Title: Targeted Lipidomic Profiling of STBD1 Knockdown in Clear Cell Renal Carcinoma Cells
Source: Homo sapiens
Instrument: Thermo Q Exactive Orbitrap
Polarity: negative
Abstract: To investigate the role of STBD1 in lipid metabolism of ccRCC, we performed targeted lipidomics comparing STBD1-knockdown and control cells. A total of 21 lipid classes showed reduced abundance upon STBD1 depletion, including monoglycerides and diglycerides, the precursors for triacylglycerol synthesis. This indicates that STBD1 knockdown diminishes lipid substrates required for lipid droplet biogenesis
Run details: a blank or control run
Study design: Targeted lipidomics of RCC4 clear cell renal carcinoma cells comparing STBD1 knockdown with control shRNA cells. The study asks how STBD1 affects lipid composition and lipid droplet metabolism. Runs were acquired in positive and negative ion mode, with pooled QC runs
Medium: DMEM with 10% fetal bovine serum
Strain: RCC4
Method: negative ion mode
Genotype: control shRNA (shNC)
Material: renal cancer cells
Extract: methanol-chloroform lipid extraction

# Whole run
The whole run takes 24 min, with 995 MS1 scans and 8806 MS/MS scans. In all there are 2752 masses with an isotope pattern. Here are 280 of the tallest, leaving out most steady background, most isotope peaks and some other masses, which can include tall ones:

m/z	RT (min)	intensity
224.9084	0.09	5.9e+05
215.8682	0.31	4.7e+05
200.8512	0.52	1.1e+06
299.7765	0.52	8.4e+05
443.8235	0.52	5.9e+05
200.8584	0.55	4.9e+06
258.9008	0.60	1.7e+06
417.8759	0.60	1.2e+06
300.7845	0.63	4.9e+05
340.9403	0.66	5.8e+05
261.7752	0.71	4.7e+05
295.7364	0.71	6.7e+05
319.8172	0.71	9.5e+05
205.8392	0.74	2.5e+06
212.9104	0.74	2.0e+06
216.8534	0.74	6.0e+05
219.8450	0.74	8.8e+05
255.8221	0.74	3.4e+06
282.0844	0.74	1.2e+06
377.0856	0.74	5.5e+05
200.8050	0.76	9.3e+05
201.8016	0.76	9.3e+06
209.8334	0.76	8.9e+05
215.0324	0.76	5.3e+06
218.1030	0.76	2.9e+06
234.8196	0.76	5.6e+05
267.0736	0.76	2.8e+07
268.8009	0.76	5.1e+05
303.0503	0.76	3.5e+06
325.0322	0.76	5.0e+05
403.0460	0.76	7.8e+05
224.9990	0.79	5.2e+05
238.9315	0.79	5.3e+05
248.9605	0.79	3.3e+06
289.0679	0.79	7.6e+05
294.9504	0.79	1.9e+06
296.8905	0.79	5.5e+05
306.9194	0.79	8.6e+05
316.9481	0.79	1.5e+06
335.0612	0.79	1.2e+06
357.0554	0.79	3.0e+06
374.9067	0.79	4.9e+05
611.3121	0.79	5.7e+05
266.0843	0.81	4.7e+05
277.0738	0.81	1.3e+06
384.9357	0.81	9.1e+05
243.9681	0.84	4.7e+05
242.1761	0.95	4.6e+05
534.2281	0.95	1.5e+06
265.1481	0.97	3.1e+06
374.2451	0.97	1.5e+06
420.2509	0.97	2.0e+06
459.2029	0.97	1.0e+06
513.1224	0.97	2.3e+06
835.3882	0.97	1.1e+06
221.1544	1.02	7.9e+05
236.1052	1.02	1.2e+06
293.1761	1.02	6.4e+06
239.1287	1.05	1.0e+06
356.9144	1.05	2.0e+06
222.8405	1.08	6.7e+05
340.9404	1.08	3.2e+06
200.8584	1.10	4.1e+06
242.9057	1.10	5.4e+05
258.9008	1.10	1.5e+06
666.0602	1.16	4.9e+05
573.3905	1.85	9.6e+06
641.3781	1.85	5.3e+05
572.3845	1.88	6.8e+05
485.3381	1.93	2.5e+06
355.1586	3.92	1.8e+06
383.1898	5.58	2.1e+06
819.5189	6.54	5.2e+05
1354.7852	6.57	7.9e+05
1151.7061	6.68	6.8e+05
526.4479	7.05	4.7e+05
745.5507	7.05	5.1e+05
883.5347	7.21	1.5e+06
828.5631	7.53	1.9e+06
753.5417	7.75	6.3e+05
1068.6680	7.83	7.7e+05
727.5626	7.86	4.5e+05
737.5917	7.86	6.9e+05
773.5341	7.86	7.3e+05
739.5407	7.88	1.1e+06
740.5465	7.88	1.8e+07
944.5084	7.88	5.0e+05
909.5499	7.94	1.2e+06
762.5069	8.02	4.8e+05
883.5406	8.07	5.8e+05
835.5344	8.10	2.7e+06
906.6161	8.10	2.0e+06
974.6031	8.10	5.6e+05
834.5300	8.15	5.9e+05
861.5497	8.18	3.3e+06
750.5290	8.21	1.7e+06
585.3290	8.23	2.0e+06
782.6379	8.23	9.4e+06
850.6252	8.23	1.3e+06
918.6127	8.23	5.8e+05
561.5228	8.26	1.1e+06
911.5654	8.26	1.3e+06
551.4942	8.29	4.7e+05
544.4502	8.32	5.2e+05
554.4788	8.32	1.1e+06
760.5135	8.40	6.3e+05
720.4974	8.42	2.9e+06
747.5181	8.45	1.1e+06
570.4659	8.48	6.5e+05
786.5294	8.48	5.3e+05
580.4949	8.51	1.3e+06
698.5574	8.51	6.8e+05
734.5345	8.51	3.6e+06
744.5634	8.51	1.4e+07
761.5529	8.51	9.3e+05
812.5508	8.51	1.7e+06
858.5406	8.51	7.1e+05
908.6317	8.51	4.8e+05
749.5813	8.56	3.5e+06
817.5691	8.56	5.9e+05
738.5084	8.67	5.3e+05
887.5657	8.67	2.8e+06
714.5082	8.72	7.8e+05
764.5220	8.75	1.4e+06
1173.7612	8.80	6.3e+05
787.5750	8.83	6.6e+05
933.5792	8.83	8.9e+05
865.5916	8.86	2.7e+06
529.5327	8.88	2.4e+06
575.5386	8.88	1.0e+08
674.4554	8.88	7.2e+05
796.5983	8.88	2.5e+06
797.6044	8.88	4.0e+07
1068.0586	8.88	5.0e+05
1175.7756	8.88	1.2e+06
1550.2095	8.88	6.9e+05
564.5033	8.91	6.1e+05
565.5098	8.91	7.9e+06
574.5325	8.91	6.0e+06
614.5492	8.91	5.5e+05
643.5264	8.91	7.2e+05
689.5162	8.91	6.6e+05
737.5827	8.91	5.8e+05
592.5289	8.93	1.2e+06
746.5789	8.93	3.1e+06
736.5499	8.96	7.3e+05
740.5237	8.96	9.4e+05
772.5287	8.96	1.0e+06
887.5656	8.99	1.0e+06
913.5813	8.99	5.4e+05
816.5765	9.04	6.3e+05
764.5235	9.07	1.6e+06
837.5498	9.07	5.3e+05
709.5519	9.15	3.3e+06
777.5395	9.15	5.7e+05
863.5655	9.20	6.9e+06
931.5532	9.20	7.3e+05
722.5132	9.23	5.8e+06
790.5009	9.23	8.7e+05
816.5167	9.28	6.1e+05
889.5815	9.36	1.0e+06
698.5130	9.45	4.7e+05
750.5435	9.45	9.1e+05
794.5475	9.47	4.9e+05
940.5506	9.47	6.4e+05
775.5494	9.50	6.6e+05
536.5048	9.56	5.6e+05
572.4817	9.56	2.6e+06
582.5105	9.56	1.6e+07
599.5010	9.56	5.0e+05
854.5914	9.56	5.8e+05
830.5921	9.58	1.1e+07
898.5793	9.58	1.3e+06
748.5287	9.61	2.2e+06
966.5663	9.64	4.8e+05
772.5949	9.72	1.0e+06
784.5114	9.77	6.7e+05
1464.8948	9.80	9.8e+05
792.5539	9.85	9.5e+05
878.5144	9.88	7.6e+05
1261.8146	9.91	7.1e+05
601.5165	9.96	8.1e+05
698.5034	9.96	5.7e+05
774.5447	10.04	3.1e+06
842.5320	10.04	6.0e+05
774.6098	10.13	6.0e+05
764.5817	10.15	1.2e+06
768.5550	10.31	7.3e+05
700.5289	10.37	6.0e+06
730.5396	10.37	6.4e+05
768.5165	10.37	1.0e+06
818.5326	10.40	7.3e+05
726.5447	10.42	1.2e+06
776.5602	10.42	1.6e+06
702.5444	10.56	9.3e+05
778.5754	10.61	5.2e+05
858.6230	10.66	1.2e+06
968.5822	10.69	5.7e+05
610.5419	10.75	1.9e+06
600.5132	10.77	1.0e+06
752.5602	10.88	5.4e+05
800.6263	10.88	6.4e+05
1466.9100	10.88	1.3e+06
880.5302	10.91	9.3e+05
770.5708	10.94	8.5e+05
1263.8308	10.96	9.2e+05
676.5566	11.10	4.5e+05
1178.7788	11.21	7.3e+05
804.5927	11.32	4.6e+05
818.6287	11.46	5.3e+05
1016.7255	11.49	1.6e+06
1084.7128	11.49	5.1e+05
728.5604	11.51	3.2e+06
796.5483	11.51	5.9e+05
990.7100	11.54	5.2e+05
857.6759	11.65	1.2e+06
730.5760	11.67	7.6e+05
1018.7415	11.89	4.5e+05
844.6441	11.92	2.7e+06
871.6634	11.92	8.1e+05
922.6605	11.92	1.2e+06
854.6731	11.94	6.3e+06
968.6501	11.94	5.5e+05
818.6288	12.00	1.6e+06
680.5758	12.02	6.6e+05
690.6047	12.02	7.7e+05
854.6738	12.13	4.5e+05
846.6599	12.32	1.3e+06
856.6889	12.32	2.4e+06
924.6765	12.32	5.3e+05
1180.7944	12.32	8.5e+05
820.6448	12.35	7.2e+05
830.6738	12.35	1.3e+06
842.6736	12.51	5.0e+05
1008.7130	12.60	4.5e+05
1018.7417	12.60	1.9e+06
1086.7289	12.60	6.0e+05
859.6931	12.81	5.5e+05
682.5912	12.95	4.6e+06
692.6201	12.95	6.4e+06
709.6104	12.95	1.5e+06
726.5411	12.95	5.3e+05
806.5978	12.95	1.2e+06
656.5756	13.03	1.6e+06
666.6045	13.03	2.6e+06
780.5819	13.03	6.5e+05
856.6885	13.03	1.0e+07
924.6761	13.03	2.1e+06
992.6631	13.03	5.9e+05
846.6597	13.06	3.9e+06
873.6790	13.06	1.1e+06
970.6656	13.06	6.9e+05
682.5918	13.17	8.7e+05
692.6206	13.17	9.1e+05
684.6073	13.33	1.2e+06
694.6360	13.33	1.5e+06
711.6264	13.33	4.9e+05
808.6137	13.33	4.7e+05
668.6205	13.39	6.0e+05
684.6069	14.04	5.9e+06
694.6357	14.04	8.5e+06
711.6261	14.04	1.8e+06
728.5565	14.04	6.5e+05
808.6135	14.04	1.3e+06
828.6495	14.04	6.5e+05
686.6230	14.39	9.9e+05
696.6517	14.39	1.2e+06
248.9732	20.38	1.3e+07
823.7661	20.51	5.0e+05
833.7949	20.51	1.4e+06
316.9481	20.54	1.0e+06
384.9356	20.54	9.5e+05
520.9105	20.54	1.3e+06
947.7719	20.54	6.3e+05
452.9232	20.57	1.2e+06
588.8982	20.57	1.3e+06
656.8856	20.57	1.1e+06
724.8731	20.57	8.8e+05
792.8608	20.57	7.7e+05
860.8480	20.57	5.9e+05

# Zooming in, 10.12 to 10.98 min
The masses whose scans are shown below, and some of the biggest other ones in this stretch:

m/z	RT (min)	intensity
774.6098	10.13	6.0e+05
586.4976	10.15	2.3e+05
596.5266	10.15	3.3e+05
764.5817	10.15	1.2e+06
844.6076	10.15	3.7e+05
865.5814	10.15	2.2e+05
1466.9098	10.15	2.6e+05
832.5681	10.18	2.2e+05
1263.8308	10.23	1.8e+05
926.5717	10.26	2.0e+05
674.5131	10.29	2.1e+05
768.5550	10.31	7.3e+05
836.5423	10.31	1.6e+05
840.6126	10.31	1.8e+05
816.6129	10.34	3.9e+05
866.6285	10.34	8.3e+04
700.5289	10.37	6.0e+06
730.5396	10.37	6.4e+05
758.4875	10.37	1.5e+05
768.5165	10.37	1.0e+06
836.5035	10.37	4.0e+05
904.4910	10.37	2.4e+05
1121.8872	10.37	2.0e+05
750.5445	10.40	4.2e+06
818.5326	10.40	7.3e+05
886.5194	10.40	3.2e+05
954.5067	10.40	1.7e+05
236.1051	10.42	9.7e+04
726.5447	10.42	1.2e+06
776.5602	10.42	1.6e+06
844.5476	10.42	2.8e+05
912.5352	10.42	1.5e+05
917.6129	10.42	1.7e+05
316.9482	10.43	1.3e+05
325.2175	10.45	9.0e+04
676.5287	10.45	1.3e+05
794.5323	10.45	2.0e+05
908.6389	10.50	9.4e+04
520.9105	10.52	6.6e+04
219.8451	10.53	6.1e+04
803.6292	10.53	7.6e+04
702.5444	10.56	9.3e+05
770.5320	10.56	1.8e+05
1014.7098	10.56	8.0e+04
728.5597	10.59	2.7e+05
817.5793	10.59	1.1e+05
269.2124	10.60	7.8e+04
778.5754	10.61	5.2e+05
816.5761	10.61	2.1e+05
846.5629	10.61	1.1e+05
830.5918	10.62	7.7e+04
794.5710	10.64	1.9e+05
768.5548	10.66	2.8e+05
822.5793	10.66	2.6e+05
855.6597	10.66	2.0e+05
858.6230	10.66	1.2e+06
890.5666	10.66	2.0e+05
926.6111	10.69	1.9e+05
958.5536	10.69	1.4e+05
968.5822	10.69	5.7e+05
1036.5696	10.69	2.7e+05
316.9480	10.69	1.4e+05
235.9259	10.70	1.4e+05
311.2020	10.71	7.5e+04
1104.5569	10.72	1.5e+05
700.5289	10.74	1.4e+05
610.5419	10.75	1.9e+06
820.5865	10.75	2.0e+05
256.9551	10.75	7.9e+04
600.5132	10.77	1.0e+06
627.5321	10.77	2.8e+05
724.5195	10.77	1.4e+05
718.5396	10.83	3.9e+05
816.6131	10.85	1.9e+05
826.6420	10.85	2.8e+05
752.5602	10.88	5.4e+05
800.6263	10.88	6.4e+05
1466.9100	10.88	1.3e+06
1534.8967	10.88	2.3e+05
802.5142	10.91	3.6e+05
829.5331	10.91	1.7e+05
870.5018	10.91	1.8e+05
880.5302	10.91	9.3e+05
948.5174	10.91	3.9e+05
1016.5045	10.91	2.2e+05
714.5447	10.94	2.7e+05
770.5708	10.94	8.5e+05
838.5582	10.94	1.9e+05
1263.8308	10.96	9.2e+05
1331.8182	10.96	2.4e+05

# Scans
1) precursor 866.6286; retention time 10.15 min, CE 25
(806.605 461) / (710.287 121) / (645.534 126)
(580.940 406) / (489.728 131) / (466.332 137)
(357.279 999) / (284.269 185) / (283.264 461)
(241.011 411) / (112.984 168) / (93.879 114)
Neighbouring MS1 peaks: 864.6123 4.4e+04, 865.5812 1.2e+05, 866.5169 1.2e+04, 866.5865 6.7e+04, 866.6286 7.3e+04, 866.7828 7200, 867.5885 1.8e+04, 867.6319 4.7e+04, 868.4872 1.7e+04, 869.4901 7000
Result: Precursor loses C2H4O2 to 806.605. A weak lead: PC O-40:5, C48H88NO7P, [M+HCOO]-. The spectrum may be mixed.

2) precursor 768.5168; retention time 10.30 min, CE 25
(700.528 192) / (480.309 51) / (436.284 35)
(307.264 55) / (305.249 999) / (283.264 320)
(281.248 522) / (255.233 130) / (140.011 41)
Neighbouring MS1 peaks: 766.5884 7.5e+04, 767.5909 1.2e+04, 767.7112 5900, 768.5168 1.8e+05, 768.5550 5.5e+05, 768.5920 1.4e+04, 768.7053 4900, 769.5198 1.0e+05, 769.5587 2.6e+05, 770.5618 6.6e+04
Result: Probably PE O-34:2, C39H76NO7P, as [M-H+HCOONa]-. This ion alone may not settle the call. The spectrum may be mixed.

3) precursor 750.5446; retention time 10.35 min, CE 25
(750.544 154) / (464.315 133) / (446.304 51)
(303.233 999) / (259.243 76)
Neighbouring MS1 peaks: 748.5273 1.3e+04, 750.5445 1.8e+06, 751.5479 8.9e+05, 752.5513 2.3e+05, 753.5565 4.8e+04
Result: Fragments: 464.315 C23H47NO6P-, 303.233 C20H31O2-, 259.243 C19H31-. Ion formula C43H77NO7P-; adduct and structure open. Likely class: Glycerophospholipids.

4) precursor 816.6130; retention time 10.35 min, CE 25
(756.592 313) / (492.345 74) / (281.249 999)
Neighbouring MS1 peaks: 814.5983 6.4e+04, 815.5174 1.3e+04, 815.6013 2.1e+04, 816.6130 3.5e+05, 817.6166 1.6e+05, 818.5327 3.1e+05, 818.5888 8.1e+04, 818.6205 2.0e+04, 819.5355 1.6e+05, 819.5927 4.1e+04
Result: Ion C45H87NO9P-, likely [M+HCOO]- of C44H86NO7P; structure open. Likely class: Glycerophospholipids.

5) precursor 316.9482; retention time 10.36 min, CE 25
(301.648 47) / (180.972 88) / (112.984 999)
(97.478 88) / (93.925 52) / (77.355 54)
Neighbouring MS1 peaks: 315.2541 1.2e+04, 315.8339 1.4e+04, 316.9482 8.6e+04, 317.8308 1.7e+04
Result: Probably not a sample metabolite as such: salt cluster ion, C5HO6F6Na2-. A better scan would help confirm this.

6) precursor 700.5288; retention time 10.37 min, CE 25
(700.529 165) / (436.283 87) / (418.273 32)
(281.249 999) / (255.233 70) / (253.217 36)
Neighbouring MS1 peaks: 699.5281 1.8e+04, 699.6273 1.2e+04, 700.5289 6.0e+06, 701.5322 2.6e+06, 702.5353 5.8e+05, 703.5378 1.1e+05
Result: Comes out with scan 2, and together they fit one molecule, C39H76NO7P, as [M-H+HCOONa]- there and [M-H]- here. So this ion is probably C39H75NO7P-.

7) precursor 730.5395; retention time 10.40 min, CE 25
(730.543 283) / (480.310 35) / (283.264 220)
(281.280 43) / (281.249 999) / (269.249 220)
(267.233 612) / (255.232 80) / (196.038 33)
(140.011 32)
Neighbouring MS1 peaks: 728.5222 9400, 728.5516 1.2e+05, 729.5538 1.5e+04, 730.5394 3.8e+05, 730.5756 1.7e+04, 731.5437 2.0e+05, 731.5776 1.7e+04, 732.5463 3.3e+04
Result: Peaks explained: 283.264 C18H35O2-, 281.249 C18H33O2-, 269.249 C17H33O2-, 267.233 C17H31O2-, 255.232 C16H31O2-. Level 3: PE 35:1 | C40H78NO8P | [M-H]-.

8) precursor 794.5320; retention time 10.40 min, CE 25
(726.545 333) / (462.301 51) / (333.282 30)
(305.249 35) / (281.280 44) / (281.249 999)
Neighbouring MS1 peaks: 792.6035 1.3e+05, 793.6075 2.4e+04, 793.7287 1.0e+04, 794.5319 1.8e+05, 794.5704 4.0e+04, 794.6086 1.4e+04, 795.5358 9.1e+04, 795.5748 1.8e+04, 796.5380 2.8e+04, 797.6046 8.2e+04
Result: Probably PE O-36:3, C41H78NO7P, as [M-H+HCOONa]-. This ion alone may not settle the call.

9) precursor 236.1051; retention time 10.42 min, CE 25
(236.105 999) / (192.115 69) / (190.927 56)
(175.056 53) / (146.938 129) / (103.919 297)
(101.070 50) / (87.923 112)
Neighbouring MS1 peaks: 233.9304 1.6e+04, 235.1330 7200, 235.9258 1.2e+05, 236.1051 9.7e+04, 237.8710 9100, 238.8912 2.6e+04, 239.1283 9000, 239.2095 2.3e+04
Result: Likely inorganic or metal-containing ion. The spectrum may be mixed.

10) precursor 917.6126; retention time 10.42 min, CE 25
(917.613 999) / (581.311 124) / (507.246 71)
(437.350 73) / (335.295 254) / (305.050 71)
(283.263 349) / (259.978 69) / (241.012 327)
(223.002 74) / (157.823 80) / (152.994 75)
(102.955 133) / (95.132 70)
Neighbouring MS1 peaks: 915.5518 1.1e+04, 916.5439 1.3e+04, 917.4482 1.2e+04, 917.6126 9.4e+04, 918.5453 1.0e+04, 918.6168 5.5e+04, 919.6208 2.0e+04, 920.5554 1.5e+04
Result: phosphatidylinositol; PI 18:0_22:2; C49H91O13P; [M-H]-.

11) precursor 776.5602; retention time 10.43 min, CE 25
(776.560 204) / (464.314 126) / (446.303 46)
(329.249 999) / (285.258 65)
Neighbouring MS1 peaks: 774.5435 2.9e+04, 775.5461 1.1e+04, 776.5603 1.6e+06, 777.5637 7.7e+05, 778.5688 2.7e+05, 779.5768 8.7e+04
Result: Ion formula C45H79NO7P-; adduct and structure open. Likely class: Glycerophospholipids.

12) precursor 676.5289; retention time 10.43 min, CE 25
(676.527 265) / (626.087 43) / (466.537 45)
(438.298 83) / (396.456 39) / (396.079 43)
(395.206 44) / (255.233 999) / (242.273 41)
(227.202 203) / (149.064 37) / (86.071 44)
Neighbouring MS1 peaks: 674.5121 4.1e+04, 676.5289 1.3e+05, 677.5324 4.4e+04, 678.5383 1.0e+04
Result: Fragments: 438.298 C21H45NO6P-, 255.233 C16H31O2-, 227.202 C14H27O2-. Ion C37H75NO7P-, likely [M-H]- of C37H76NO7P; structure open. Likely class: Glycerophospholipids.

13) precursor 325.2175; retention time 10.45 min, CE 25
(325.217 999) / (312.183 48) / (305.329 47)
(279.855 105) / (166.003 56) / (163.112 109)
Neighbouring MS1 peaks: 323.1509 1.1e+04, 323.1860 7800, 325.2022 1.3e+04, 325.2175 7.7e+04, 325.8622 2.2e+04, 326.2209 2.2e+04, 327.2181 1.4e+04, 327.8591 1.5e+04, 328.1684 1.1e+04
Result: Ion formula probably C22H29O2-.

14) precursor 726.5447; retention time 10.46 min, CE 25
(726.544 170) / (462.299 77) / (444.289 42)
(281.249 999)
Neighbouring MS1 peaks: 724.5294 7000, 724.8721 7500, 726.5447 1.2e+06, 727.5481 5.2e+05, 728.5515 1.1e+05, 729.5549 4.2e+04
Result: Comes out with scan 8, and together they fit one molecule, C41H78NO7P, as [M-H+HCOONa]- there and [M-H]- here. The ion is then C41H77NO7P-.

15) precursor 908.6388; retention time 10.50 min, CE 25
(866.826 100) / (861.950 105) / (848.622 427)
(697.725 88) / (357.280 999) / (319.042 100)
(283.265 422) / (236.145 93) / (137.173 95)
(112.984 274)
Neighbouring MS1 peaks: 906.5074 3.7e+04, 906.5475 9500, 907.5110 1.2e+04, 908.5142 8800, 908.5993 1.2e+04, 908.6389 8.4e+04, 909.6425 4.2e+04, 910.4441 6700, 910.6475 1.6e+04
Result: Peaks explained: 357.280 C24H37O2-, 283.265 C18H35O2-. Ion C51H91NO10P-, likely [M+HCOO]- of C50H90NO8P; structure open. Likely class: Glycerophospholipids.

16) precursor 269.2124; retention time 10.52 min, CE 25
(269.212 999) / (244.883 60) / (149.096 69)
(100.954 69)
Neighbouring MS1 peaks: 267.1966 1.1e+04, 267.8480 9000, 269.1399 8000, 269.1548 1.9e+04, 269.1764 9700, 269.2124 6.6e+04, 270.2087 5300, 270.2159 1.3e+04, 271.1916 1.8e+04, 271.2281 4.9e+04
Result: Ion formula C16H29O3-; adduct and structure open. A better scan would help confirm this.

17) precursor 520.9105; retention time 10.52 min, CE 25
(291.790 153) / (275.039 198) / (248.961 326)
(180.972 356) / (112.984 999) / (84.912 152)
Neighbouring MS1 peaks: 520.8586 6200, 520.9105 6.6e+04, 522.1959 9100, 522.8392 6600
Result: Likely inorganic or metal-containing ion.

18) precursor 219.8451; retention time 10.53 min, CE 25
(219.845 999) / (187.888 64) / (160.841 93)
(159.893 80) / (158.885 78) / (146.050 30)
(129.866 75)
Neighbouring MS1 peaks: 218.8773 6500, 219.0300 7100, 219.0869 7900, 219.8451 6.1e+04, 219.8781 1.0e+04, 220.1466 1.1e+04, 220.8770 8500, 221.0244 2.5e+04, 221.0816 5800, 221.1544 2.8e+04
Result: Likely inorganic or metal-containing ion.

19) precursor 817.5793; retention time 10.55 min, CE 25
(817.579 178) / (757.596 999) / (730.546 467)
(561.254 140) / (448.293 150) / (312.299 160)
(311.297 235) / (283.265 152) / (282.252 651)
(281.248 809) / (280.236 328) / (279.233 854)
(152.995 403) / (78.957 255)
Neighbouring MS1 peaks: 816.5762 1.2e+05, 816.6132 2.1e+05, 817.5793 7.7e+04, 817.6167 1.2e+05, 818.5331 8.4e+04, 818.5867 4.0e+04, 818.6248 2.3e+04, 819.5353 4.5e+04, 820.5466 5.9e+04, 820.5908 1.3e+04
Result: Ion formula C44H83NO10P-; adduct and structure open. What was isolated is the M+1 isotope of that ion. The spectrum may be mixed.

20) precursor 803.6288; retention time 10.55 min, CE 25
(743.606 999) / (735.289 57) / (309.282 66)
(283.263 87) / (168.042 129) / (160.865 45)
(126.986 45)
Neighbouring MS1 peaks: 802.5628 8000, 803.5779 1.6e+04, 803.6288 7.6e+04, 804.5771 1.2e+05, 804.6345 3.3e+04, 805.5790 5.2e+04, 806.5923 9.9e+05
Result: Level 3: SM 38:1;O2 | C43H87N2O6P | [M+HCOO]-.

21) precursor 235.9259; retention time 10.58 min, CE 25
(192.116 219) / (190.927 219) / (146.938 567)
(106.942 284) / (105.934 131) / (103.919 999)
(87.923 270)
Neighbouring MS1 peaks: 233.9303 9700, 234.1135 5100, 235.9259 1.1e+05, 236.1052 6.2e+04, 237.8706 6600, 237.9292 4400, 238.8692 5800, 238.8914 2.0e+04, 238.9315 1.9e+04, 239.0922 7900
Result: Likely inorganic or metal-containing ion.

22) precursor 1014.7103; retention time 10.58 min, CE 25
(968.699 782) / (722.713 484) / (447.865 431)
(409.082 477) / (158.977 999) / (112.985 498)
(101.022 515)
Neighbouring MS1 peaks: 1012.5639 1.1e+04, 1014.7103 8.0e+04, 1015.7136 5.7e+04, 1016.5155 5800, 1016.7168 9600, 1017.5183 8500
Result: Ion formula probably C55H100NO15-. A better scan would help confirm this. Some main peaks are unassigned, so the spectrum may be mixed.

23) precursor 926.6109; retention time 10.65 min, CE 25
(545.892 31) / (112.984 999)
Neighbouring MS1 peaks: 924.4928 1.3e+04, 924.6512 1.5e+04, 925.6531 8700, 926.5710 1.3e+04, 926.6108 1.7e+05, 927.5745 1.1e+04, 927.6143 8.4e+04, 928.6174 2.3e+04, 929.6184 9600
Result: Ion formula probably C48H90NNaO12P-. This ion alone may not settle the call.

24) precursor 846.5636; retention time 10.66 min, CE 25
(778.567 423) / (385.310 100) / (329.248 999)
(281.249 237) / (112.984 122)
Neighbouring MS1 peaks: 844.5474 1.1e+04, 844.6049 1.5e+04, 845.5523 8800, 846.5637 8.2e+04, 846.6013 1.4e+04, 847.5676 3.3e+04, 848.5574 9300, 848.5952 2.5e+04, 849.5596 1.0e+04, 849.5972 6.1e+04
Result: Probably PE O-40:5, C45H82NO7P, as [M-H+HCOONa]-. This ion alone may not settle the call.

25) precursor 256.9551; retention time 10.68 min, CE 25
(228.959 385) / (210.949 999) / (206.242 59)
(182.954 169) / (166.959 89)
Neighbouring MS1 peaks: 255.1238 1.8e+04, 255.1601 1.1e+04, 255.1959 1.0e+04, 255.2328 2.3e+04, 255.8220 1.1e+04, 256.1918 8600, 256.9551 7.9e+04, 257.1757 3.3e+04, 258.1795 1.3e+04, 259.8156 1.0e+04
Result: Likely inorganic or metal-containing ion.

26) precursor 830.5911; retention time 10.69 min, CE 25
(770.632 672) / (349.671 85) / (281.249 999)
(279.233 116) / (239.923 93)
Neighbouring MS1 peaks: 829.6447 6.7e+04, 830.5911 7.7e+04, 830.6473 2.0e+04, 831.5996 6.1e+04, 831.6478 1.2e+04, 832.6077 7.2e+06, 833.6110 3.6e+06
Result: Ion C45H85NO10P-, likely [M+HCOO]- of C44H84NO8P; structure open. Likely class: Glycerophospholipids.

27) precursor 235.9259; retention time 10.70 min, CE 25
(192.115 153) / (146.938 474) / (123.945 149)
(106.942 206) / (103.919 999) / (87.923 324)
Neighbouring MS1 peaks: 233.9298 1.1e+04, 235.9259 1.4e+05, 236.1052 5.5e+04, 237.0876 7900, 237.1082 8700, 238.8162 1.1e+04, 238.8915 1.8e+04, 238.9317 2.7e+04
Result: Likely inorganic or metal-containing ion.

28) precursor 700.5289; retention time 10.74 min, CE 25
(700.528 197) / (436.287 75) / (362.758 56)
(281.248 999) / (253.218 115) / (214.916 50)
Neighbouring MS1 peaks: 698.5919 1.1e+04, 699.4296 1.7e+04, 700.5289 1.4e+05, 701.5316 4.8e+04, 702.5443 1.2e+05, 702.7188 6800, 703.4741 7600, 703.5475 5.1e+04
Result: A weak lead: PE O-34:2, C39H76NO7P, [M-H]-.

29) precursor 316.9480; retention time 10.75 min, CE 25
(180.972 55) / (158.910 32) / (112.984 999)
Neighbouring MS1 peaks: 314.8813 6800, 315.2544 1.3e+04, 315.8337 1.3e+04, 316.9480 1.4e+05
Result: Likely inorganic or metal-containing ion.

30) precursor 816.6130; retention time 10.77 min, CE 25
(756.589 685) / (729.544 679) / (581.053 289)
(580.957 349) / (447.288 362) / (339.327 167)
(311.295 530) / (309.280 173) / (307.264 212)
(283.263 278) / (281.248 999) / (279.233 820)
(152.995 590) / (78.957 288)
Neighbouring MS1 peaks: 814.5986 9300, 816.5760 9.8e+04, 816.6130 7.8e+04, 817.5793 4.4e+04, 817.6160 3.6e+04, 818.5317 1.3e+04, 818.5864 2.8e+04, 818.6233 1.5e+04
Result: Ion formula probably C45H87NO9P-. The spectrum may be mixed.

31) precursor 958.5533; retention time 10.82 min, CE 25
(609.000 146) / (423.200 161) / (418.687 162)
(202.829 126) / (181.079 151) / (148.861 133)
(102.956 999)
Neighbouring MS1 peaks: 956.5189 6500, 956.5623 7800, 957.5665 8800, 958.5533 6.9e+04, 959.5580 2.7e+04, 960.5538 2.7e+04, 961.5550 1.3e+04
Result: Ion formula probably C52H80NO15-. Some main peaks are unassigned, so the spectrum may be mixed.

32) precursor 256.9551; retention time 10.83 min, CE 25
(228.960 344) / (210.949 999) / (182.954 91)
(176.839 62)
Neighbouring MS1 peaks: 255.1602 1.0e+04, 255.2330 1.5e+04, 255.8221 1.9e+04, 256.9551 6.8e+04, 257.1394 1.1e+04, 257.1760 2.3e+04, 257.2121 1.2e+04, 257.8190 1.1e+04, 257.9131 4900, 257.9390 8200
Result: Likely inorganic or metal-containing ion.

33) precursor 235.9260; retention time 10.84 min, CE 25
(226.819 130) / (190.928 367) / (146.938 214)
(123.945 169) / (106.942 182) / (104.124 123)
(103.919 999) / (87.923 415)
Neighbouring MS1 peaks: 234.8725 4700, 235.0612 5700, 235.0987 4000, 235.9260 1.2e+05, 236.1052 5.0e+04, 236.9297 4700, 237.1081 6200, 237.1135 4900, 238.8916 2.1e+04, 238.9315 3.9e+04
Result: Likely inorganic or metal-containing ion.

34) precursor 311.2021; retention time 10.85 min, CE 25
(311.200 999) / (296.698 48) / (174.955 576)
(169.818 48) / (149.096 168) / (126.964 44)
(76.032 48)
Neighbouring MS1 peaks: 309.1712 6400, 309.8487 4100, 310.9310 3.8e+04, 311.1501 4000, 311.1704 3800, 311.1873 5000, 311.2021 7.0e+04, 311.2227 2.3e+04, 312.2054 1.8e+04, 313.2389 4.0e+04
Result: Ion formula probably C21H27O2-. The spectrum may be mixed.

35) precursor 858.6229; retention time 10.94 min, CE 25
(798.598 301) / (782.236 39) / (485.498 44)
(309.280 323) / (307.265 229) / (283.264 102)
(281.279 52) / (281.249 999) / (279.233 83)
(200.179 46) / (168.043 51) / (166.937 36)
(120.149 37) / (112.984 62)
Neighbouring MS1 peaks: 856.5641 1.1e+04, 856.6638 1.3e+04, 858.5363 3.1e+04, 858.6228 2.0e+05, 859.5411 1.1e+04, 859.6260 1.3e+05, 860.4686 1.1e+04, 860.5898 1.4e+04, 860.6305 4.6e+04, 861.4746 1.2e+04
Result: The fragments point to phosphatidylcholine: PC 18:1_20:1, C46H88NO8P, [M+HCOO]-.

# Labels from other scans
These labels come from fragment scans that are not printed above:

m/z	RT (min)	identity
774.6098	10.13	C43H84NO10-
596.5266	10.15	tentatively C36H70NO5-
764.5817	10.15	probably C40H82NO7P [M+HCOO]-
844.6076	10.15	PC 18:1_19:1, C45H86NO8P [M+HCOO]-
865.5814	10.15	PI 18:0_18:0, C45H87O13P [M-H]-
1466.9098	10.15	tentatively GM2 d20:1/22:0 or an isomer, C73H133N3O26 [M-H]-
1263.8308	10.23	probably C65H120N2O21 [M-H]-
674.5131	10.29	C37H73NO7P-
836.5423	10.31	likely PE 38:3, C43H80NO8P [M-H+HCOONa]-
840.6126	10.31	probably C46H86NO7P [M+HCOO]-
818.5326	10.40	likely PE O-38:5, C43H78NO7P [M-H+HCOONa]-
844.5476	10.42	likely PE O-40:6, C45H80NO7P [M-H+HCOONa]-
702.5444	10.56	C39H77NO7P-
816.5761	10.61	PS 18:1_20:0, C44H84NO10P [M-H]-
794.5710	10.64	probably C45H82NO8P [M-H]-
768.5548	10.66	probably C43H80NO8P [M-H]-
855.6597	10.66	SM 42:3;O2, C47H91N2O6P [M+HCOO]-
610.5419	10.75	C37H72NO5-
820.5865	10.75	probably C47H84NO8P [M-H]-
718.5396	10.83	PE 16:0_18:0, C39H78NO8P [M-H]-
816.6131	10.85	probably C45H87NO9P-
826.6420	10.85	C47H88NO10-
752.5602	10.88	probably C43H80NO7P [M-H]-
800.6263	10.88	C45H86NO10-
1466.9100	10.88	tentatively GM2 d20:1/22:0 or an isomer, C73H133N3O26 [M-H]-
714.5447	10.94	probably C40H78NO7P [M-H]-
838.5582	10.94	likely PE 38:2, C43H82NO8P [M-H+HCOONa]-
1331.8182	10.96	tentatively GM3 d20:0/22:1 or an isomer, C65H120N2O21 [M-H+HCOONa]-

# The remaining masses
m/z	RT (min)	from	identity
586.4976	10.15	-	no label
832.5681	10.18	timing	probably [M+HCOO+HCOONa]- of the molecule that gives 764.5817 (C40H82NO7P)
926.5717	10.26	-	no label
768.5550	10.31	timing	probably [M-H]- of the molecule that gives 836.5423 (likely PE 38:3)
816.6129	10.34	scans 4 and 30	probably C44H86NO7P [M+HCOO]-
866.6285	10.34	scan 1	tentatively PC O-40:5, C48H88NO7P [M+HCOO]- (the spectrum may be mixed)
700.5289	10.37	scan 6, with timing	probably [M-H]- of the molecule that gives 768.5165 (likely PE O-34:2)
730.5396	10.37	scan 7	PE 35:1, C40H78NO8P [M-H]-
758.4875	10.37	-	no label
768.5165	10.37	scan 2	likely PE O-34:2, C39H76NO7P [M-H+HCOONa]- (the spectrum may be mixed)
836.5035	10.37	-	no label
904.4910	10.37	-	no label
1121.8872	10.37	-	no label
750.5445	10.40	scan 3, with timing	probably [M-H]- of the molecule that gives 818.5326 (likely PE O-38:5)
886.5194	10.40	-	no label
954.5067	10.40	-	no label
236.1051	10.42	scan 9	probably an inorganic or metal-containing ion
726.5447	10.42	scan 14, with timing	probably [M-H]- of the molecule that gives 794.5323 (likely PE O-36:3)
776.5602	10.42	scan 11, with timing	probably [M-H]- of the molecule that gives 844.5476 (likely PE O-40:6)
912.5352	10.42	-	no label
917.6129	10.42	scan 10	PI 18:0_22:2, C49H91O13P [M-H]-
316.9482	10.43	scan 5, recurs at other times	probably a salt cluster ion (perhaps background, or a peak's tail)
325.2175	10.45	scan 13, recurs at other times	tentatively C22H29O2- (perhaps background, or a peak's tail)
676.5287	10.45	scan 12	probably C37H76NO7P [M-H]-
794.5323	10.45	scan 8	likely PE O-36:3, C41H78NO7P [M-H+HCOONa]-
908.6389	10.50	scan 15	probably C50H90NO8P [M+HCOO]-
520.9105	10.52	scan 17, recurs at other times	probably an inorganic or metal-containing ion (perhaps background, or a peak's tail)
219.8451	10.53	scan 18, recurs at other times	probably an inorganic or metal-containing ion (perhaps background, or a peak's tail)
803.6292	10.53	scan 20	SM 38:1;O2, C43H87N2O6P [M+HCOO]-
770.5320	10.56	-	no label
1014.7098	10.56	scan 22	tentatively C55H100NO15- (the spectrum may be mixed)
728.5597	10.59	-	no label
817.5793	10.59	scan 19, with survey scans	probably an isotope peak of 816.5761
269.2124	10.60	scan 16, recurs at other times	probably C16H29O3- (perhaps background, or a peak's tail)
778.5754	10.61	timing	probably [M-H]- of the molecule that gives 846.5629 (likely PE O-40:5)
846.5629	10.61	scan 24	likely PE O-40:5, C45H82NO7P [M-H+HCOONa]-
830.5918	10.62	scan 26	probably C44H84NO8P [M+HCOO]-
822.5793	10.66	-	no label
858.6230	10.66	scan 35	PC 18:1_20:1, C46H88NO8P [M+HCOO]-
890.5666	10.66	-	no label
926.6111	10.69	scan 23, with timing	probably [M+HCOO+HCOONa]- of the molecule that gives 858.6230 (PC 18:1_20:1)
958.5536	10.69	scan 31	tentatively C52H80NO15- (the spectrum may be mixed)
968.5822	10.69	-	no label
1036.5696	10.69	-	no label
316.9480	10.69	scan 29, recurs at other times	probably an inorganic or metal-containing ion (perhaps background, or a peak's tail)
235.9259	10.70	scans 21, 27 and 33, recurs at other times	probably an inorganic or metal-containing ion (perhaps background, or a peak's tail)
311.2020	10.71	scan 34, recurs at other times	tentatively C21H27O2- (the spectrum may be mixed) (perhaps background, or a peak's tail)
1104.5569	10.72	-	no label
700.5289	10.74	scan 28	tentatively PE O-34:2, C39H76NO7P [M-H]-
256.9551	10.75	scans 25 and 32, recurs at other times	probably an inorganic or metal-containing ion (perhaps background, or a peak's tail)
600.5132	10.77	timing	probably [M+Cl]- of the molecule that gives 610.5419 (C36H71NO3)
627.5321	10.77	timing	probably [M+NO3]- of the molecule that gives 610.5419 (C36H71NO3)
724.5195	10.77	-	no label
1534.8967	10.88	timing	probably [M-H+HCOONa]- of the molecule that gives 1466.9100 (tentatively GM2 d20:1/22:0 or an isomer)
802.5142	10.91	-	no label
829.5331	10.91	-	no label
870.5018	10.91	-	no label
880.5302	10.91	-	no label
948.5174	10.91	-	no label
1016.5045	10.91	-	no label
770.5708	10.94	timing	probably [M-H]- of the molecule that gives 838.5582 (likely PE 38:2)
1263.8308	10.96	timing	probably [M-H]- of the molecule that gives 1331.8182 (tentatively GM3 d20:0/22:1 or an isomer)

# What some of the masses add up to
- At 10.15 min, 2 masses probably come from one molecule, C40H82NO7P: 764.5817 [M+HCOO]- and 832.5681 [M+HCOO+HCOONa]-.
- At 10.31 min, 2 masses probably come from one molecule, likely PE 38:3 (C43H80NO8P): 836.5423 [M-H+HCOONa]- and 768.5550 [M-H]-.
- At 10.37 min, 2 masses probably come from one molecule, likely PE O-34:2 (C39H76NO7P): 768.5165 [M-H+HCOONa]- and 700.5289 [M-H]-.
- At 10.40 min, 2 masses probably come from one molecule, likely PE O-38:5 (C43H78NO7P): 818.5326 [M-H+HCOONa]- and 750.5445 [M-H]-.
- At 10.42 min, 2 masses probably come from one molecule, likely PE O-40:6 (C45H80NO7P): 844.5476 [M-H+HCOONa]- and 776.5602 [M-H]-.
- At 10.45 min, 2 masses probably come from one molecule, likely PE O-36:3 (C41H78NO7P): 794.5323 [M-H+HCOONa]- and 726.5447 [M-H]-.
- At 10.61 min, 2 masses probably come from one molecule, likely PE O-40:5 (C45H82NO7P): 846.5629 [M-H+HCOONa]- and 778.5754 [M-H]-.
- At 10.66 min, 2 masses probably come from one molecule, PC 18:1_20:1 (C46H88NO8P): 858.6230 [M+HCOO]- and 926.6111 [M+HCOO+HCOONa]-.
- At 10.75 min, 3 masses probably come from one molecule, C36H71NO3: 610.5419 [M+HCOO]-, 600.5132 [M+Cl]- and 627.5321 [M+NO3]-.
- At 10.88 min, 2 masses probably come from one molecule, tentatively GM2 d20:1/22:0 or an isomer (C73H133N3O26): 1466.9100 [M-H]- and 1534.8967 [M-H+HCOONa]-.
- At 10.94 min, 2 masses probably come from one molecule, likely PE 38:2 (C43H82NO8P): 838.5582 [M-H+HCOONa]- and 770.5708 [M-H]-.
- At 10.96 min, 2 masses probably come from one molecule, tentatively GM3 d20:0/22:1 or an isomer (C65H120N2O21): 1331.8182 [M-H+HCOONa]- and 1263.8308 [M-H]-.